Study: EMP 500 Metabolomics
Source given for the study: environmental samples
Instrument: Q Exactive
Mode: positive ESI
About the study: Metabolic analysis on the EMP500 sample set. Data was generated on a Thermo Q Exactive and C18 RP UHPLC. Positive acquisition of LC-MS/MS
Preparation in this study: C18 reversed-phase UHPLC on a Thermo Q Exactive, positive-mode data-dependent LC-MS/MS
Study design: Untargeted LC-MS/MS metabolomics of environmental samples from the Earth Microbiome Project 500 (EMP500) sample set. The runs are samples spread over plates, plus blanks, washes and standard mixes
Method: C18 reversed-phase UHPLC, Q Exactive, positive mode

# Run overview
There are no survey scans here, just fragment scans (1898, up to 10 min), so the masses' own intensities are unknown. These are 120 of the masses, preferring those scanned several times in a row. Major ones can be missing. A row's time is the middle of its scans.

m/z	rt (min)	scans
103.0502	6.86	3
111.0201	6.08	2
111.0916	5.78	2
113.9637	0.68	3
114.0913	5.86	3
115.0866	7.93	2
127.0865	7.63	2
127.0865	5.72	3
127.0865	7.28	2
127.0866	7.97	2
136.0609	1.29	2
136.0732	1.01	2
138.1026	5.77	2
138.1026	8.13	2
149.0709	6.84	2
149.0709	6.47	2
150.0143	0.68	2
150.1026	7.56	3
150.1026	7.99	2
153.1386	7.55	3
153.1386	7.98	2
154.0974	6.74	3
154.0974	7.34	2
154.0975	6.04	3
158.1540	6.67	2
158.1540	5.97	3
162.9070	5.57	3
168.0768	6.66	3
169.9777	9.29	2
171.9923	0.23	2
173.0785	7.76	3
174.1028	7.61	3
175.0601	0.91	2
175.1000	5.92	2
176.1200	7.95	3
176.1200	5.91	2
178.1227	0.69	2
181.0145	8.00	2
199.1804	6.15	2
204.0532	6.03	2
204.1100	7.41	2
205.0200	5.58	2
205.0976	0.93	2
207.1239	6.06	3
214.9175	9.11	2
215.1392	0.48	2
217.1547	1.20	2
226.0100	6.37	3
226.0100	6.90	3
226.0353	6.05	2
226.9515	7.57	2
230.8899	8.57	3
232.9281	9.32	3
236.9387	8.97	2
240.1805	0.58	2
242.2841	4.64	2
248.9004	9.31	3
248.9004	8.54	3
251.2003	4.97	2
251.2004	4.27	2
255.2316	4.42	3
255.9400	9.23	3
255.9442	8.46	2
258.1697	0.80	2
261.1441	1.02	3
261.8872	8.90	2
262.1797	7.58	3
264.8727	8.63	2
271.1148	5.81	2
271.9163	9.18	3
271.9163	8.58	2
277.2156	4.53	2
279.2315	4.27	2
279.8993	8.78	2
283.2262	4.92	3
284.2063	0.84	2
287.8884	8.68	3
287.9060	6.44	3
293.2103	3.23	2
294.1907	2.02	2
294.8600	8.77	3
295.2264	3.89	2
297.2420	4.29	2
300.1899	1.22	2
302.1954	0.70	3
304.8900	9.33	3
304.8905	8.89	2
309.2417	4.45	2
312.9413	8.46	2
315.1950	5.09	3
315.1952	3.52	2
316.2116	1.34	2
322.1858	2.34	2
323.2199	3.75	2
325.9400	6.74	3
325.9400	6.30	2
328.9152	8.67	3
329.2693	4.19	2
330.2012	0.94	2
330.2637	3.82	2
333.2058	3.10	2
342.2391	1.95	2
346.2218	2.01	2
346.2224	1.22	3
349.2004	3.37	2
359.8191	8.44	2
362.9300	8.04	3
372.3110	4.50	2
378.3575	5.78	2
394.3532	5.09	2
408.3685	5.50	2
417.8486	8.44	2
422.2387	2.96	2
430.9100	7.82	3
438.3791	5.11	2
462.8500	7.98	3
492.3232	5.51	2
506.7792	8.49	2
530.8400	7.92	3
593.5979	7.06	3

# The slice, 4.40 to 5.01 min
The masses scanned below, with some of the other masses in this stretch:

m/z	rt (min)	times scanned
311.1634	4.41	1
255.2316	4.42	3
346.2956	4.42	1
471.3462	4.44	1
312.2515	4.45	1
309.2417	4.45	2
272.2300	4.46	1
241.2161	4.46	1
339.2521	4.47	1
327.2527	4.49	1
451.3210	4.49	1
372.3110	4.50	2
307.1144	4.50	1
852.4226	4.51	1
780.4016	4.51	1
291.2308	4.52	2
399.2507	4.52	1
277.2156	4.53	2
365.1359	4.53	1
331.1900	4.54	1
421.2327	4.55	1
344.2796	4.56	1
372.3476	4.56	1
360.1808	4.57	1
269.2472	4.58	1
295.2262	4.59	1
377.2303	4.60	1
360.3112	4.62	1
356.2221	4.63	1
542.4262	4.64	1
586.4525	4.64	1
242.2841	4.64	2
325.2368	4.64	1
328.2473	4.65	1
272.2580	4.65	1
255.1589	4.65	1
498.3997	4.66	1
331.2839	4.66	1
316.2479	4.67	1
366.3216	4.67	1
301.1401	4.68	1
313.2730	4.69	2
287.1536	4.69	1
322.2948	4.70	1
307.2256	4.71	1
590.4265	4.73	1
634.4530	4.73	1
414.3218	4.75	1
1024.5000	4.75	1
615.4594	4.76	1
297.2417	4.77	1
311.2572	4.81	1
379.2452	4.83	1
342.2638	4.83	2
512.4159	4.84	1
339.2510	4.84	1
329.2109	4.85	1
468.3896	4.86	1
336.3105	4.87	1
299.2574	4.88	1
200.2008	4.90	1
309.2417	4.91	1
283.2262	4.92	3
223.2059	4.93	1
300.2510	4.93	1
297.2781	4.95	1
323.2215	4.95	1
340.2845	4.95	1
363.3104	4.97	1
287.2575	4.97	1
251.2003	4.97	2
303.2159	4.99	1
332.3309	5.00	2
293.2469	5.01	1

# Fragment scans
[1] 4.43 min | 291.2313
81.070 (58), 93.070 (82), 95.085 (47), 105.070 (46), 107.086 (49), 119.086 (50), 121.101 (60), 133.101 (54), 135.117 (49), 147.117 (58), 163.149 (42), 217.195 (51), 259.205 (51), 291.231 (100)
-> Composition C19H31O2+; not identified further. (p = 1.00). Class: Fatty Acyls.
Peak assignments: m/z 291.231 precursor | m/z 259.205 C18H27O+ loss of CH4O | m/z 217.195 C16H25+ loss of C3H6O2 | m/z 163.149 C12H19+ | m/z 147.117 C11H15+ | m/z 135.117 C10H15+ | m/z 133.101 C10H13+ | m/z 121.101 C9H13+ | m/z 119.086 C9H11+ | m/z 107.086 C8H11+ | m/z 105.070 C8H9+ | m/z 95.085 C7H11+ | m/z 93.070 C7H9+ | m/z 81.070 C6H9+

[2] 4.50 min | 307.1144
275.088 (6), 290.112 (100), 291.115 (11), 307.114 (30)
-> Tentative formulas, best first: C20H19OS+ 0.33; C12H23N2O3S2+ 0.16; C14H20NaO6+ 0.09.

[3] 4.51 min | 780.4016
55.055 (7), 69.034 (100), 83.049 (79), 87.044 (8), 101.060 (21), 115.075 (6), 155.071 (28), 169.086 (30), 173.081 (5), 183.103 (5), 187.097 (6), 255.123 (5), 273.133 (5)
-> C36H62NO17+; most likely C36H58O17 as [M+NH4]+. No structure assigned. (p = 0.94). Class: Carboxylic acids and derivatives.
Peak assignments: m/z 273.133 C13H21O6+ | m/z 255.123 C13H19O5+ | m/z 187.097 C9H15O4+ | m/z 183.103 C10H15O3+ | m/z 173.081 C8H13O4+ | m/z 169.086 C9H13O3+ | m/z 155.071 C8H11O3+ | m/z 115.075 C6H11O2+ | m/z 101.060 C5H9O2+ | m/z 87.044 C4H7O2+ | m/z 83.049 C5H7O+ | m/z 69.034 C4H5O+ | m/z 55.055 C4H7+

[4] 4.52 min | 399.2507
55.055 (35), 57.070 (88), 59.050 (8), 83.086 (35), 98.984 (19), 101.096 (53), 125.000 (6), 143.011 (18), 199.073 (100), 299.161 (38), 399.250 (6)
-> [M+H]+ of C18H39O7P: Tri(butoxyethyl)phosphate, CCCCOCCOP(=O)(OCCOCCCC)OCCOCCCC. (p = 0.97). Class: Organic phosphoric acids and derivatives.
Possible structures for C18H39O7P [M+H]+ (probability): Tri(butoxyethyl)phosphate, CCCCOCCOP(=O)(OCCOCCCC)OCCOCCCC (97%) | none of these (3%)
Peak assignments: m/z 399.250 precursor | m/z 299.161 C12H28O6P+ from *OP(=O)(OCCOCCCC)OCCOCCCC | m/z 199.073 C6H16O5P+ | m/z 143.011 C2H8O5P+ | m/z 125.000 C2H6O4P+ | m/z 101.096 C6H13O+ from *CCOCCCC | m/z 98.984 H4O4P+ | m/z 83.086 C6H11+ | m/z 59.050 C3H7O+ | m/z 57.070 C4H9+ from *CCCC | m/z 55.055 C4H7+

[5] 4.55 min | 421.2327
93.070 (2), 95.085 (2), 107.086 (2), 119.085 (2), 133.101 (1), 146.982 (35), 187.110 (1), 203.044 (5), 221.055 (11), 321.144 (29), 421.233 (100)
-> Comes out with scan 4, and the two masses fit one molecule, C18H39O7P, as [M+H]+ there and [M+Na]+ here. The ion is then C18H39NaO7P+.
Possible structures for C18H39O7P [M+Na]+ (probability): Tri(butoxyethyl)phosphate, CCCCOCCOP(=O)(OCCOCCCC)OCCOCCCC (17%) | none of these (83%)
Peak assignments: m/z 421.233 precursor | m/z 321.144 C12H27NaO6P+ | m/z 221.055 C6H15NaO5P+ | m/z 203.044 C6H13NaO4P+ | m/z 146.982 C2H5NaO4P+ | m/z 133.101 C10H13+ | m/z 119.085 C9H11+ | m/z 107.086 C8H11+ | m/z 95.085 C7H11+ | m/z 93.070 C7H9+

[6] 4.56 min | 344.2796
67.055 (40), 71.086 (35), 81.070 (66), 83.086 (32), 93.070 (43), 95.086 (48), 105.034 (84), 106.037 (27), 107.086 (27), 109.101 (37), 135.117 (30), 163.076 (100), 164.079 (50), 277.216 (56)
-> C19H38NO4+; most likely C19H34O4 as [M+NH4]+. No structure assigned. (p = 0.95).
Peak assignments: m/z 277.216 C18H29O2+ | m/z 163.076 C10H11O2+ | m/z 135.117 C10H15+ | m/z 109.101 C8H13+ | m/z 107.086 C8H11+ | m/z 105.034 C7H5O+ | m/z 95.086 C7H11+ | m/z 93.070 C7H9+ | m/z 83.086 C6H11+ | m/z 81.070 C6H9+ | m/z 71.086 C5H11+ | m/z 67.055 C5H7+

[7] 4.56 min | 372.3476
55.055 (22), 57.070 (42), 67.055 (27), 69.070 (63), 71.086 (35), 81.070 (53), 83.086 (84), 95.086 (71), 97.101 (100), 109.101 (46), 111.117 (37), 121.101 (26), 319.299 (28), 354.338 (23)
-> Level 3: related to FA 22:1 amide, with +H2O2 (+34.0055 Da). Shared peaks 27, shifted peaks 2. Likely C22H45NO3, observed as [M+H]+. The link is tentative.
Peak assignments: m/z 121.101 C9H13+ | m/z 111.117 C8H15+ | m/z 109.101 C8H13+ | m/z 97.101 C7H13+ | m/z 95.086 C7H11+ | m/z 83.086 C6H11+ | m/z 81.070 C6H9+ | m/z 71.086 C5H11+ | m/z 69.070 C5H9+ | m/z 67.055 C5H7+ | m/z 57.070 C4H9+ | m/z 55.055 C4H7+

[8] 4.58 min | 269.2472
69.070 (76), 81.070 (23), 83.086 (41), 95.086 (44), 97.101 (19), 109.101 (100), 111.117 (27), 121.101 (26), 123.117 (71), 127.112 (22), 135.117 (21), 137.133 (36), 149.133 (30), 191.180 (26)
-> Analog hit: FA 18:1 | [M+H]+ | delta -14.0157 | -CH2. 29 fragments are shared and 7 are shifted. Formula C17H32O2, [M+H]+. Likely change: one CH2 fewer (demethylated form or lower homolog). Treat the relationship as a lead only.
Peak assignments: m/z 191.180 C14H23+ | m/z 137.133 C10H17+ | m/z 135.117 C10H15+ | m/z 127.112 C8H15O+ | m/z 123.117 C9H15+ | m/z 121.101 C9H13+ | m/z 111.117 C8H15+ | m/z 109.101 C8H13+ | m/z 97.101 C7H13+ | m/z 95.086 C7H11+ | m/z 83.086 C6H11+ | m/z 81.070 C6H9+ | m/z 69.070 C5H9+

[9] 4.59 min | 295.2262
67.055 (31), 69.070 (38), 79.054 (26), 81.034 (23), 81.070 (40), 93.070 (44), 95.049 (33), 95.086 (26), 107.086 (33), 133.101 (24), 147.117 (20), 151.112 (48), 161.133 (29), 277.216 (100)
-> Tentatively the lipid FA 18:3;O (C18H30O3, [M+H]+). (p = 0.56).
Peak assignments: m/z 277.216 C18H29O2+ loss of H2O | m/z 161.133 C12H17+ | m/z 151.112 C10H15O+ | m/z 147.117 C11H15+ | m/z 133.101 C10H13+ | m/z 107.086 C8H11+ | m/z 95.086 C7H11+ | m/z 95.049 C6H7O+ | m/z 93.070 C7H9+ | m/z 81.070 C6H9+ | m/z 81.034 C5H5O+ | m/z 79.054 C6H7+ | m/z 69.070 C5H9+ | m/z 67.055 C5H7+

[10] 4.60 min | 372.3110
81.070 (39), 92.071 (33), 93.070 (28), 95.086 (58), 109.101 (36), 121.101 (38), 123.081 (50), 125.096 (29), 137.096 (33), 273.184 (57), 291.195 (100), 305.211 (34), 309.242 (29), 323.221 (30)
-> Best ion formula, uncertain: C21H42NO4+. (p = 0.86).
Peak assignments: m/z 309.242 C19H33O3+ | m/z 137.096 C9H13O+ | m/z 125.096 C8H13O+ | m/z 123.081 C8H11O+ | m/z 121.101 C9H13+ | m/z 109.101 C8H13+ | m/z 95.086 C7H11+ | m/z 93.070 C7H9+ | m/z 81.070 C6H9+

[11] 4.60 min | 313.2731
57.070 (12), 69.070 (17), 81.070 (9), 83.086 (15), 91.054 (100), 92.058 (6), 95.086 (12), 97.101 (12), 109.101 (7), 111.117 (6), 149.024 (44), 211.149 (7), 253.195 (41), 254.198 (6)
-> Composition C19H37O3+; not identified further. (p = 1.00).
Peak assignments: m/z 111.117 C8H15+ | m/z 109.101 C8H13+ | m/z 97.101 C7H13+ | m/z 95.086 C7H11+ | m/z 91.054 C7H7+ | m/z 83.086 C6H11+ | m/z 81.070 C6H9+ | m/z 69.070 C5H9+ | m/z 57.070 C4H9+

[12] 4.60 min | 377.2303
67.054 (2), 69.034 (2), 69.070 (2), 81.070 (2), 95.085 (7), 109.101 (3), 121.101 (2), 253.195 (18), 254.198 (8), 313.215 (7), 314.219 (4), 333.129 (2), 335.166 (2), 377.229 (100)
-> Neutral losses: CH2O2 + H2O to 313.215. By mass alone: 121.101 C9H13+, 109.101 C8H13+, 95.085 C7H11+, 81.070 C6H9+, 69.070 C5H9+, 69.034 C4H5O+, 67.054 C5H7+.

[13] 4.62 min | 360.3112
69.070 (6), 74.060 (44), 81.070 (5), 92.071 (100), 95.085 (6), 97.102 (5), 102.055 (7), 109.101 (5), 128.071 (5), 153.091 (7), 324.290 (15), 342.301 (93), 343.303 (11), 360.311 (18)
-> C20H42NO4+; most likely C20H41NO4 as [M+H]+. No structure assigned. (p = 0.98).
Peak assignments: m/z 360.311 precursor | m/z 342.301 C20H40NO3+ loss of H2O | m/z 324.290 C20H38NO2+ loss of 2 H2O | m/z 153.091 C9H13O2+ | m/z 128.071 C6H10NO2+ | m/z 109.101 C8H13+ | m/z 102.055 C4H8NO2+ | m/z 97.102 C7H13+ | m/z 95.085 C7H11+ | m/z 92.071 C3H10NO2+ | m/z 81.070 C6H9+ | m/z 74.060 C3H8NO+ | m/z 69.070 C5H9+

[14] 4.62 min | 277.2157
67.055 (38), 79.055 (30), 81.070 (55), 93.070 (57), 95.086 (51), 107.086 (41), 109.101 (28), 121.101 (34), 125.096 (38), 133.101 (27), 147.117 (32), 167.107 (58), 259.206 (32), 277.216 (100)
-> Appears at about the same time as scan 9, and together they fit one molecule, C18H30O3, as [M+H]+ there and [M+H-H2O]+ here. So this ion is probably C18H29O2+.
Peak assignments: m/z 277.216 precursor | m/z 259.206 C18H27O+ loss of H2O | m/z 167.107 C10H15O2+ | m/z 147.117 C11H15+ | m/z 133.101 C10H13+ | m/z 125.096 C8H13O+ | m/z 121.101 C9H13+ | m/z 109.101 C8H13+ | m/z 107.086 C8H11+ | m/z 95.086 C7H11+ | m/z 93.070 C7H9+ | m/z 81.070 C6H9+ | m/z 79.055 C6H7+ | m/z 67.055 C5H7+

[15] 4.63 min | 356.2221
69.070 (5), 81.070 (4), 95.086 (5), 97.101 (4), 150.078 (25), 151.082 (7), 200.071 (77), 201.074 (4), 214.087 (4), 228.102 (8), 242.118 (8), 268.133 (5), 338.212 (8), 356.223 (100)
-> Composition C22H30NO3+; not identified further. (p = 1.00). Class: Pyridines and derivatives.
Peak assignments: m/z 356.223 precursor | m/z 338.212 C22H28NO2+ loss of H2O | m/z 268.133 C17H18NO2+ loss of C5H12O | m/z 242.118 C15H16NO2+ | m/z 228.102 C14H14NO2+ | m/z 214.087 C13H12NO2+ | m/z 200.071 C12H10NO2+ | m/z 97.101 C7H13+ | m/z 95.086 C7H11+ | m/z 81.070 C6H9+ | m/z 69.070 C5H9+

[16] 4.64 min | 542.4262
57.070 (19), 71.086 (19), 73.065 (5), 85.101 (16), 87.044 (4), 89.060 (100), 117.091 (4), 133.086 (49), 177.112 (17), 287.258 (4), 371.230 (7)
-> Tentatively CCCCCCCCCCCOCCOCCOCCOCCOCCOCCOCCOCCO or a related isomer (C27H56O9, [M+NH4]+). (p = 0.61). Class: Organooxygen compounds.
Peak assignments: m/z 371.230 C16H35O9+ | m/z 287.258 C17H35O3+ | m/z 177.112 C8H17O4+ | m/z 133.086 C6H13O3+ | m/z 117.091 C6H13O2+ | m/z 89.060 C4H9O2+ | m/z 87.044 C4H7O2+ | m/z 85.101 C6H13+ | m/z 73.065 C4H9O+ | m/z 71.086 C5H11+ | m/z 57.070 C4H9+

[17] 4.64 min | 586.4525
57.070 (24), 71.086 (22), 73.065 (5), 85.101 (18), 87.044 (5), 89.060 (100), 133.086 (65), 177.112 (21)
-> Tentatively CCCCCCCCCCCOCCOCCOCCOCCOCCOCCOCCOCCOCCO or a related isomer (C29H60O10, [M+NH4]+). (p = 0.52). Class: Organooxygen compounds.
Peak assignments: m/z 177.112 C8H17O4+ | m/z 133.086 C6H13O3+ | m/z 89.060 C4H9O2+ | m/z 87.044 C4H7O2+ | m/z 85.101 C6H13+ | m/z 73.065 C4H9O+ | m/z 71.086 C5H11+ | m/z 57.070 C4H9+

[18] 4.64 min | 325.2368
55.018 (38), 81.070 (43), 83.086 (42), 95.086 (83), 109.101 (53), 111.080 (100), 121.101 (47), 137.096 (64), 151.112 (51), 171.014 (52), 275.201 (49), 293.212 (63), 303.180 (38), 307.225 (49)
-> Tentatively the lipid FA 18:3;O2 methyl ester (C19H32O4, [M+H]+). (p = 0.50).
Peak assignments: m/z 307.225 C19H31O3+ loss of H2O | m/z 293.212 C18H29O3+ loss of CH4O | m/z 275.201 C18H27O2+ | m/z 151.112 C10H15O+ | m/z 137.096 C9H13O+ | m/z 121.101 C9H13+ | m/z 111.080 C7H11O+ | m/z 109.101 C8H13+ | m/z 95.086 C7H11+ | m/z 83.086 C6H11+ | m/z 81.070 C6H9+ | m/z 55.018 C3H3O+

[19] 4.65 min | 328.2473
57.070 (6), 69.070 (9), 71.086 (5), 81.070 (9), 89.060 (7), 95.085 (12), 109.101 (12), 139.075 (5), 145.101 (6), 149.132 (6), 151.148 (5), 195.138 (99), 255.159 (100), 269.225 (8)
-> C18H34NO4+; most likely C18H30O4 as [M+NH4]+. No structure assigned. (p = 0.86).
Peak assignments: m/z 255.159 C14H23O4+ loss of C4H11N | m/z 195.138 C12H19O2+ | m/z 151.148 C11H19+ | m/z 149.132 C11H17+ | m/z 145.101 C11H13+ | m/z 139.075 C8H11O2+ | m/z 109.101 C8H13+ | m/z 95.085 C7H11+ | m/z 81.070 C6H9+ | m/z 71.086 C5H11+ | m/z 69.070 C5H9+ | m/z 57.070 C4H9+

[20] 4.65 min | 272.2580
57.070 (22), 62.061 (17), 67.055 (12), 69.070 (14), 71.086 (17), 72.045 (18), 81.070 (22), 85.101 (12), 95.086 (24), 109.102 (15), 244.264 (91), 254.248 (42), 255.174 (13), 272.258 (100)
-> Composition C16H34NO2+; not identified further. (p = 0.92).
Peak assignments: m/z 272.258 precursor | m/z 254.248 C16H32NO+ loss of H2O | m/z 244.264 C15H34NO+ loss of CO | m/z 109.102 C8H13+ | m/z 95.086 C7H11+ | m/z 85.101 C6H13+ | m/z 81.070 C6H9+ | m/z 72.045 C3H6NO+ | m/z 71.086 C5H11+ | m/z 69.070 C5H9+ | m/z 67.055 C5H7+ | m/z 62.061 C2H8NO+ | m/z 57.070 C4H9+

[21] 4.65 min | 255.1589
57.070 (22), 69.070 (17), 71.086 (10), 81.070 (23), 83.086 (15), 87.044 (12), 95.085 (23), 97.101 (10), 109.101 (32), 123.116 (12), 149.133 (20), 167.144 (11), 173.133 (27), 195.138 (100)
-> C14H23O4+; most likely C14H22O4 as [M+H]+. No structure assigned. (p = 0.88).
Peak assignments: m/z 195.138 C12H19O2+ loss of C2H4O2 | m/z 173.133 C13H17+ | m/z 167.144 C11H19O+ loss of C3H4O3 | m/z 149.133 C11H17+ | m/z 123.116 C9H15+ | m/z 109.101 C8H13+ | m/z 97.101 C7H13+ | m/z 95.085 C7H11+ | m/z 87.044 C4H7O2+ | m/z 83.086 C6H11+ | m/z 81.070 C6H9+ | m/z 71.086 C5H11+ | m/z 69.070 C5H9+ | m/z 57.070 C4H9+

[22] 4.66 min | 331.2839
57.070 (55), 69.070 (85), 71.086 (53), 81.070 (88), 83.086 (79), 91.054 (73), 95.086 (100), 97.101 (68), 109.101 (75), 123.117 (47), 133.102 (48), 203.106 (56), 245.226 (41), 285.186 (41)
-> C19H39O4+; most likely C19H38O4 as [M+H]+. No structure assigned. (p = 0.96). Class: Fatty Acyls.
Peak assignments: m/z 245.226 C18H29+ | m/z 133.102 C10H13+ | m/z 123.117 C9H15+ | m/z 109.101 C8H13+ | m/z 97.101 C7H13+ | m/z 95.086 C7H11+ | m/z 91.054 C7H7+ | m/z 83.086 C6H11+ | m/z 81.070 C6H9+ | m/z 71.086 C5H11+ | m/z 69.070 C5H9+ | m/z 57.070 C4H9+

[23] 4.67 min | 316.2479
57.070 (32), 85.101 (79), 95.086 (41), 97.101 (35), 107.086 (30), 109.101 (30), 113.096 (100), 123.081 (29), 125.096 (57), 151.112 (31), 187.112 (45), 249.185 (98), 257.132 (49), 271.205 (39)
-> C17H34NO4+; most likely C17H30O4 as [M+NH4]+. No structure assigned. (p = 0.93).
Peak assignments: m/z 249.185 C16H25O2+ | m/z 151.112 C10H15O+ | m/z 125.096 C8H13O+ | m/z 123.081 C8H11O+ | m/z 113.096 C7H13O+ | m/z 109.101 C8H13+ | m/z 107.086 C8H11+ | m/z 97.101 C7H13+ | m/z 95.086 C7H11+ | m/z 85.101 C6H13+ | m/z 57.070 C4H9+

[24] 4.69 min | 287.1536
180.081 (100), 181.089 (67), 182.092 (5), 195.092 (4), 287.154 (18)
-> C20H19N2+; most likely C20H18N2 as [M+H]+. No structure assigned. (p = 0.72).
Peak assignments: m/z 287.154 precursor | m/z 195.092 C13H11N2+ loss of C7H8 | m/z 181.089 C13H11N+• | m/z 180.081 C13H10N+

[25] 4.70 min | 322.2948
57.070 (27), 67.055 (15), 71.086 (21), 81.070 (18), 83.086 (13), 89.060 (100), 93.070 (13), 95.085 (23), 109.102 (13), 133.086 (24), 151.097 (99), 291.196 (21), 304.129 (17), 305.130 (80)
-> C17H40NO4+; most likely C17H36O4 as [M+NH4]+. No structure assigned. (p = 0.94). Class: Organooxygen compounds.
Possible structures for C17H36O4 [M+NH4]+ (probability): 2-[2-(2-undecoxyethoxy)ethoxy]ethanol, CCCCCCCCCCCOCCOCCOCCO (44%) | 2-[2-[2-(8-methyldecoxy)ethoxy]ethoxy]ethanol, CCC(C)CCCCCCCOCCOCCOCCO (4%) | none of these (52%)
Peak assignments: m/z 151.097 C6H15O4+ | m/z 109.102 C8H13+ | m/z 95.085 C7H11+ | m/z 93.070 C7H9+ | m/z 83.086 C6H11+ | m/z 81.070 C6H9+ | m/z 71.086 C5H11+ | m/z 67.055 C5H7+ | m/z 57.070 C4H9+

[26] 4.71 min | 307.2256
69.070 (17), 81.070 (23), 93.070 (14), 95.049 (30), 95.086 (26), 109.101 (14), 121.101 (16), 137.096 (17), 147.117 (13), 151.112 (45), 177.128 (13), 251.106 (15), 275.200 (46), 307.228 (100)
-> Appears at about the same time as scan 18, and together they fit one molecule, C19H32O4, as [M+H]+ there and [M+H-H2O]+ here. The ion is then C19H31O3+.
Peak assignments: m/z 307.228 precursor | m/z 177.128 C12H17O+ | m/z 151.112 C10H15O+ | m/z 147.117 C11H15+ | m/z 137.096 C9H13O+ | m/z 121.101 C9H13+ | m/z 109.101 C8H13+ | m/z 95.086 C7H11+ | m/z 95.049 C6H7O+ | m/z 93.070 C7H9+ | m/z 81.070 C6H9+ | m/z 69.070 C5H9+

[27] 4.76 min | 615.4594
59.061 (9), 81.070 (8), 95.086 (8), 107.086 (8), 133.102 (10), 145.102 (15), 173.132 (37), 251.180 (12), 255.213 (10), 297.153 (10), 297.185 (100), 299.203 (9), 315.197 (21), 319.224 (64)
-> Best ion formula, uncertain: C38H63O6+. (p = 0.57).
Peak assignments: m/z 315.197 C20H27O3+ | m/z 297.185 C20H25O2+ | m/z 251.180 C19H23+ | m/z 173.132 C13H17+ | m/z 145.102 C11H13+ | m/z 133.102 C10H13+ | m/z 107.086 C8H11+ | m/z 95.086 C7H11+ | m/z 81.070 C6H9+

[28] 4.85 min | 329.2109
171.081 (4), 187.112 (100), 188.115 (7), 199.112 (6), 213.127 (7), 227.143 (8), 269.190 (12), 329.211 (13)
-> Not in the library, but it fragments like 1,4a-dimethyl-9-oxo-7-propan-2-yl-3,4,10,10a-tetrahydro-2H-phenanthrene-1-carboxylic acid (CC(C)c1ccc2c(c1)C(=O)CC1C(C)(C(=O)O)CCCC21C) offset by +14.0157 = +CH2. (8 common, 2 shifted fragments) Likely C21H28O3, observed as [M+H]+. Likely change: one more CH2 (methylated form or homolog). The scaffold is a hypothesis.
Peak assignments: m/z 329.211 precursor | m/z 269.190 C19H25O+ loss of C2H4O2 | m/z 227.143 C16H19O+ | m/z 213.127 C15H17O+ | m/z 199.112 C14H15O+ | m/z 187.112 C13H15O+ | m/z 171.081 C12H11O+

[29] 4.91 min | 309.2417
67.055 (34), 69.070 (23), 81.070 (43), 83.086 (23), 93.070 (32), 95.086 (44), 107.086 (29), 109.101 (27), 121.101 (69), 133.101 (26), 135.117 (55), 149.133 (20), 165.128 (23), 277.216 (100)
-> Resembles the [M+H-H2O]+ spectrum of FA 18:1;O methyl ester (m/z 295.2632); the precursor differs by +O -H2. (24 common, 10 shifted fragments) Ion formula C19H33O3+. Most simply CH2 oxidized to a carbonyl, position undetermined. The formula is firmer than the structure.
Peak assignments: m/z 277.216 C18H29O2+ loss of CH4O | m/z 165.128 C11H17O+ | m/z 149.133 C11H17+ | m/z 135.117 C10H15+ | m/z 133.101 C10H13+ | m/z 121.101 C9H13+ | m/z 109.101 C8H13+ | m/z 107.086 C8H11+ | m/z 95.086 C7H11+ | m/z 93.070 C7H9+ | m/z 83.086 C6H11+ | m/z 81.070 C6H9+ | m/z 69.070 C5H9+ | m/z 67.055 C5H7+

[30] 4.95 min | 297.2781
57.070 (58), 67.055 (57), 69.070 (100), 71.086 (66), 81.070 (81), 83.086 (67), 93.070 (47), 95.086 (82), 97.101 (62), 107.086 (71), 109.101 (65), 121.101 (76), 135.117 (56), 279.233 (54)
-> C19H37O2+; most likely C19H36O2 as [M+H]+. No structure assigned. (p = 0.73).
Peak assignments: m/z 135.117 C10H15+ | m/z 121.101 C9H13+ | m/z 109.101 C8H13+ | m/z 107.086 C8H11+ | m/z 97.101 C7H13+ | m/z 95.086 C7H11+ | m/z 93.070 C7H9+ | m/z 83.086 C6H11+ | m/z 81.070 C6H9+ | m/z 71.086 C5H11+ | m/z 69.070 C5H9+ | m/z 67.055 C5H7+ | m/z 57.070 C4H9+

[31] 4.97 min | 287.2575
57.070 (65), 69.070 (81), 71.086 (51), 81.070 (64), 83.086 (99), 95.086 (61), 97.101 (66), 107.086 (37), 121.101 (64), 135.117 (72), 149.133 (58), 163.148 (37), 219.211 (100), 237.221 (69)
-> C17H35O3+; most likely C17H34O3 as [M+H]+. No structure assigned. (p = 0.99). Class: Fatty Acyls.
Possible structures for C17H34O3 [M+H]+ (probability): methyl 10-hydroxyhexadecanoate, CCCCCCC(O)CCCCCCCCC(=O)OC (5%) | methyl 9-hydroxyhexadecanoate, CCCCCCCC(O)CCCCCCCC(=O)OC (5%) | Methyl 16-hydroxyhexadecanoate, COC(=O)CCCCCCCCCCCCCCCO (4%) | methyl 8-hydroxyhexadecanoate, CCCCCCCCC(O)CCCCCCC(=O)OC (3%) | methyl 7-hydroxyhexadecanoate, CCCCCCCCCC(O)CCCCCC(=O)OC (3%) | none of these (80%)
Peak assignments: m/z 237.221 C16H29O+ | m/z 219.211 C16H27+ | m/z 149.133 C11H17+ | m/z 135.117 C10H15+ | m/z 121.101 C9H13+ | m/z 107.086 C8H11+ | m/z 97.101 C7H13+ | m/z 95.086 C7H11+ | m/z 83.086 C6H11+ | m/z 81.070 C6H9+ | m/z 71.086 C5H11+ | m/z 69.070 C5H9+ | m/z 57.070 C4H9+

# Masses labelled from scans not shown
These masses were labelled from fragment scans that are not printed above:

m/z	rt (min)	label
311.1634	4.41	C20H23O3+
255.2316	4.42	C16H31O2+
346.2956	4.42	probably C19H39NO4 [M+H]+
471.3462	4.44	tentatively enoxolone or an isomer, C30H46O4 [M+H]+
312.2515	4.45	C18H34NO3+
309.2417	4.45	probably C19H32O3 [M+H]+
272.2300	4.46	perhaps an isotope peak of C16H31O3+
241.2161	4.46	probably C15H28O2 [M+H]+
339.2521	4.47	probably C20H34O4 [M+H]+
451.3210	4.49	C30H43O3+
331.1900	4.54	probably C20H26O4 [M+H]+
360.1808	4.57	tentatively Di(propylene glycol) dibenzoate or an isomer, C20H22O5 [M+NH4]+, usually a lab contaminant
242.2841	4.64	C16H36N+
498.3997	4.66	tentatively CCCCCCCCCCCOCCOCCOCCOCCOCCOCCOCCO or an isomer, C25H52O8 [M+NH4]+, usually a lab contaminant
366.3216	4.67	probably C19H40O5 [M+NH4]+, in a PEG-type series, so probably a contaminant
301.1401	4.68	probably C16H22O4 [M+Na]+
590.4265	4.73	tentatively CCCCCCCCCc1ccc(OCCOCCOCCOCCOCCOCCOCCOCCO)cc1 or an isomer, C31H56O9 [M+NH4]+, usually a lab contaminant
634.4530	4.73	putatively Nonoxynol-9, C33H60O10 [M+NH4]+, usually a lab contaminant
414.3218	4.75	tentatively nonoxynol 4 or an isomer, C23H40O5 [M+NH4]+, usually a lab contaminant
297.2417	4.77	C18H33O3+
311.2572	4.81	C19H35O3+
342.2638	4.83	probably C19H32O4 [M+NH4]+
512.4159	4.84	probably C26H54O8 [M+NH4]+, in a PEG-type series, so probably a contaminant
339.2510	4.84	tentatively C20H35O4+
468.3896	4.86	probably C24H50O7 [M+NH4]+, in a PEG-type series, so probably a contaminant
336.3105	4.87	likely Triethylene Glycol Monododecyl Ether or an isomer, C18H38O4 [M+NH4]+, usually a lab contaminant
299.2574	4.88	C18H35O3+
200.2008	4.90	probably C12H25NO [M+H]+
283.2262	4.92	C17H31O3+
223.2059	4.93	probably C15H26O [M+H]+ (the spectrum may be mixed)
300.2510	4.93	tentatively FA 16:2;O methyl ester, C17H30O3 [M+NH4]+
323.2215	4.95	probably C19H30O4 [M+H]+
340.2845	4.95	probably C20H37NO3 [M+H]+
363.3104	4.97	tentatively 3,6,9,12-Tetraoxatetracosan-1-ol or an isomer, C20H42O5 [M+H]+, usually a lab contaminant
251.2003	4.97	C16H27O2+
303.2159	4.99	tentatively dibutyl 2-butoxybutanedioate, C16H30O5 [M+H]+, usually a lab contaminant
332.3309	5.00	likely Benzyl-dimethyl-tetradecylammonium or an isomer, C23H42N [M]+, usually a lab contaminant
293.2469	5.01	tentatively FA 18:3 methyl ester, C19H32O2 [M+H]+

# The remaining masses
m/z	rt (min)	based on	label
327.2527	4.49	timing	probably [M+H]+ of the molecule that gives 344.2796 (C19H34O4)
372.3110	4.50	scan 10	tentatively C21H42NO4+
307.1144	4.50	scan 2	unassigned
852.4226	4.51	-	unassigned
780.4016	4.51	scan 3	probably C36H58O17 [M+NH4]+
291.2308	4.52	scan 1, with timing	probably [M+H-2H2O]+ of the molecule that gives 344.2796 (C19H34O4)
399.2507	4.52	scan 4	Tri(butoxyethyl)phosphate, C18H39O7P [M+H]+, usually a lab contaminant
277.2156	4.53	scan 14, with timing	probably [M+H-H2O]+ of the molecule that gives 295.2262 (tentatively FA 18:3;O)
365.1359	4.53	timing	probably [M+Na]+ of the molecule that gives 360.1808 (tentatively Di(propylene glycol) dibenzoate or an isomer), usually a lab contaminant
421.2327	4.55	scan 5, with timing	probably [M+Na]+ of the molecule that gives 399.2507 (Tri(butoxyethyl)phosphate), usually a lab contaminant
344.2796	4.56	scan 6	probably C19H34O4 [M+NH4]+
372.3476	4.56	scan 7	probably C22H45NO3 [M+H]+
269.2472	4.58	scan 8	probably C17H32O2 [M+H]+
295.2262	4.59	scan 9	tentatively FA 18:3;O, C18H30O3 [M+H]+
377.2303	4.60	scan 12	unassigned
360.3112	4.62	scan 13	probably C20H41NO4 [M+H]+
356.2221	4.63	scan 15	C22H30NO3+
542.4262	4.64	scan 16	tentatively CCCCCCCCCCCOCCOCCOCCOCCOCCOCCOCCOCCO or an isomer, C27H56O9 [M+NH4]+, usually a lab contaminant
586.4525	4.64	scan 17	tentatively CCCCCCCCCCCOCCOCCOCCOCCOCCOCCOCCOCCOCCO or an isomer, C29H60O10 [M+NH4]+, usually a lab contaminant
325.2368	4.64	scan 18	tentatively FA 18:3;O2 methyl ester, C19H32O4 [M+H]+
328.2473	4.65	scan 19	probably C18H30O4 [M+NH4]+
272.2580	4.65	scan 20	C16H34NO2+
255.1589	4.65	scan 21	probably C14H22O4 [M+H]+
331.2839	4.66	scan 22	probably C19H38O4 [M+H]+
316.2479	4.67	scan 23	probably C17H30O4 [M+NH4]+
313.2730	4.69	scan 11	C19H37O3+
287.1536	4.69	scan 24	probably C20H18N2 [M+H]+
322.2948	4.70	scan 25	probably C17H36O4 [M+NH4]+, in a PEG-type series, so probably a contaminant
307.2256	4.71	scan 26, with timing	probably [M+H-H2O]+ of the molecule that gives 325.2368 (tentatively FA 18:3;O2 methyl ester)
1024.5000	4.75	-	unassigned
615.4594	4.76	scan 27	tentatively C38H63O6+
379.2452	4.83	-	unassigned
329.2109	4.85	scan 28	probably C21H28O3 [M+H]+
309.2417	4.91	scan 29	C19H33O3+
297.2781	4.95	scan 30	probably C19H36O2 [M+H]+
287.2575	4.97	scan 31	probably C17H34O3 [M+H]+

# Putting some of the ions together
- At 4.52 min, 2 masses probably come from one molecule, Tri(butoxyethyl)phosphate (C18H39O7P), usually a lab contaminant: 399.2507 [M+H]+ and 421.2327 [M+Na]+.
- At 4.56 min, 3 masses probably come from one molecule, C19H34O4: 344.2796 [M+NH4]+, 327.2527 [M+H]+ and 291.2308 [M+H-2H2O]+.
- At 4.57 min, 2 masses probably come from one molecule, tentatively Di(propylene glycol) dibenzoate or an isomer (C20H22O5), usually a lab contaminant: 360.1808 [M+NH4]+ and 365.1359 [M+Na]+.
- At 4.59 min, 2 masses probably come from one molecule, tentatively FA 18:3;O (C18H30O3): 295.2262 [M+H]+ and 277.2156 [M+H-H2O]+.
- At 4.64 min, 2 masses probably come from one molecule, tentatively FA 18:3;O2 methyl ester (C19H32O4): 325.2368 [M+H]+ and 307.2256 [M+H-H2O]+.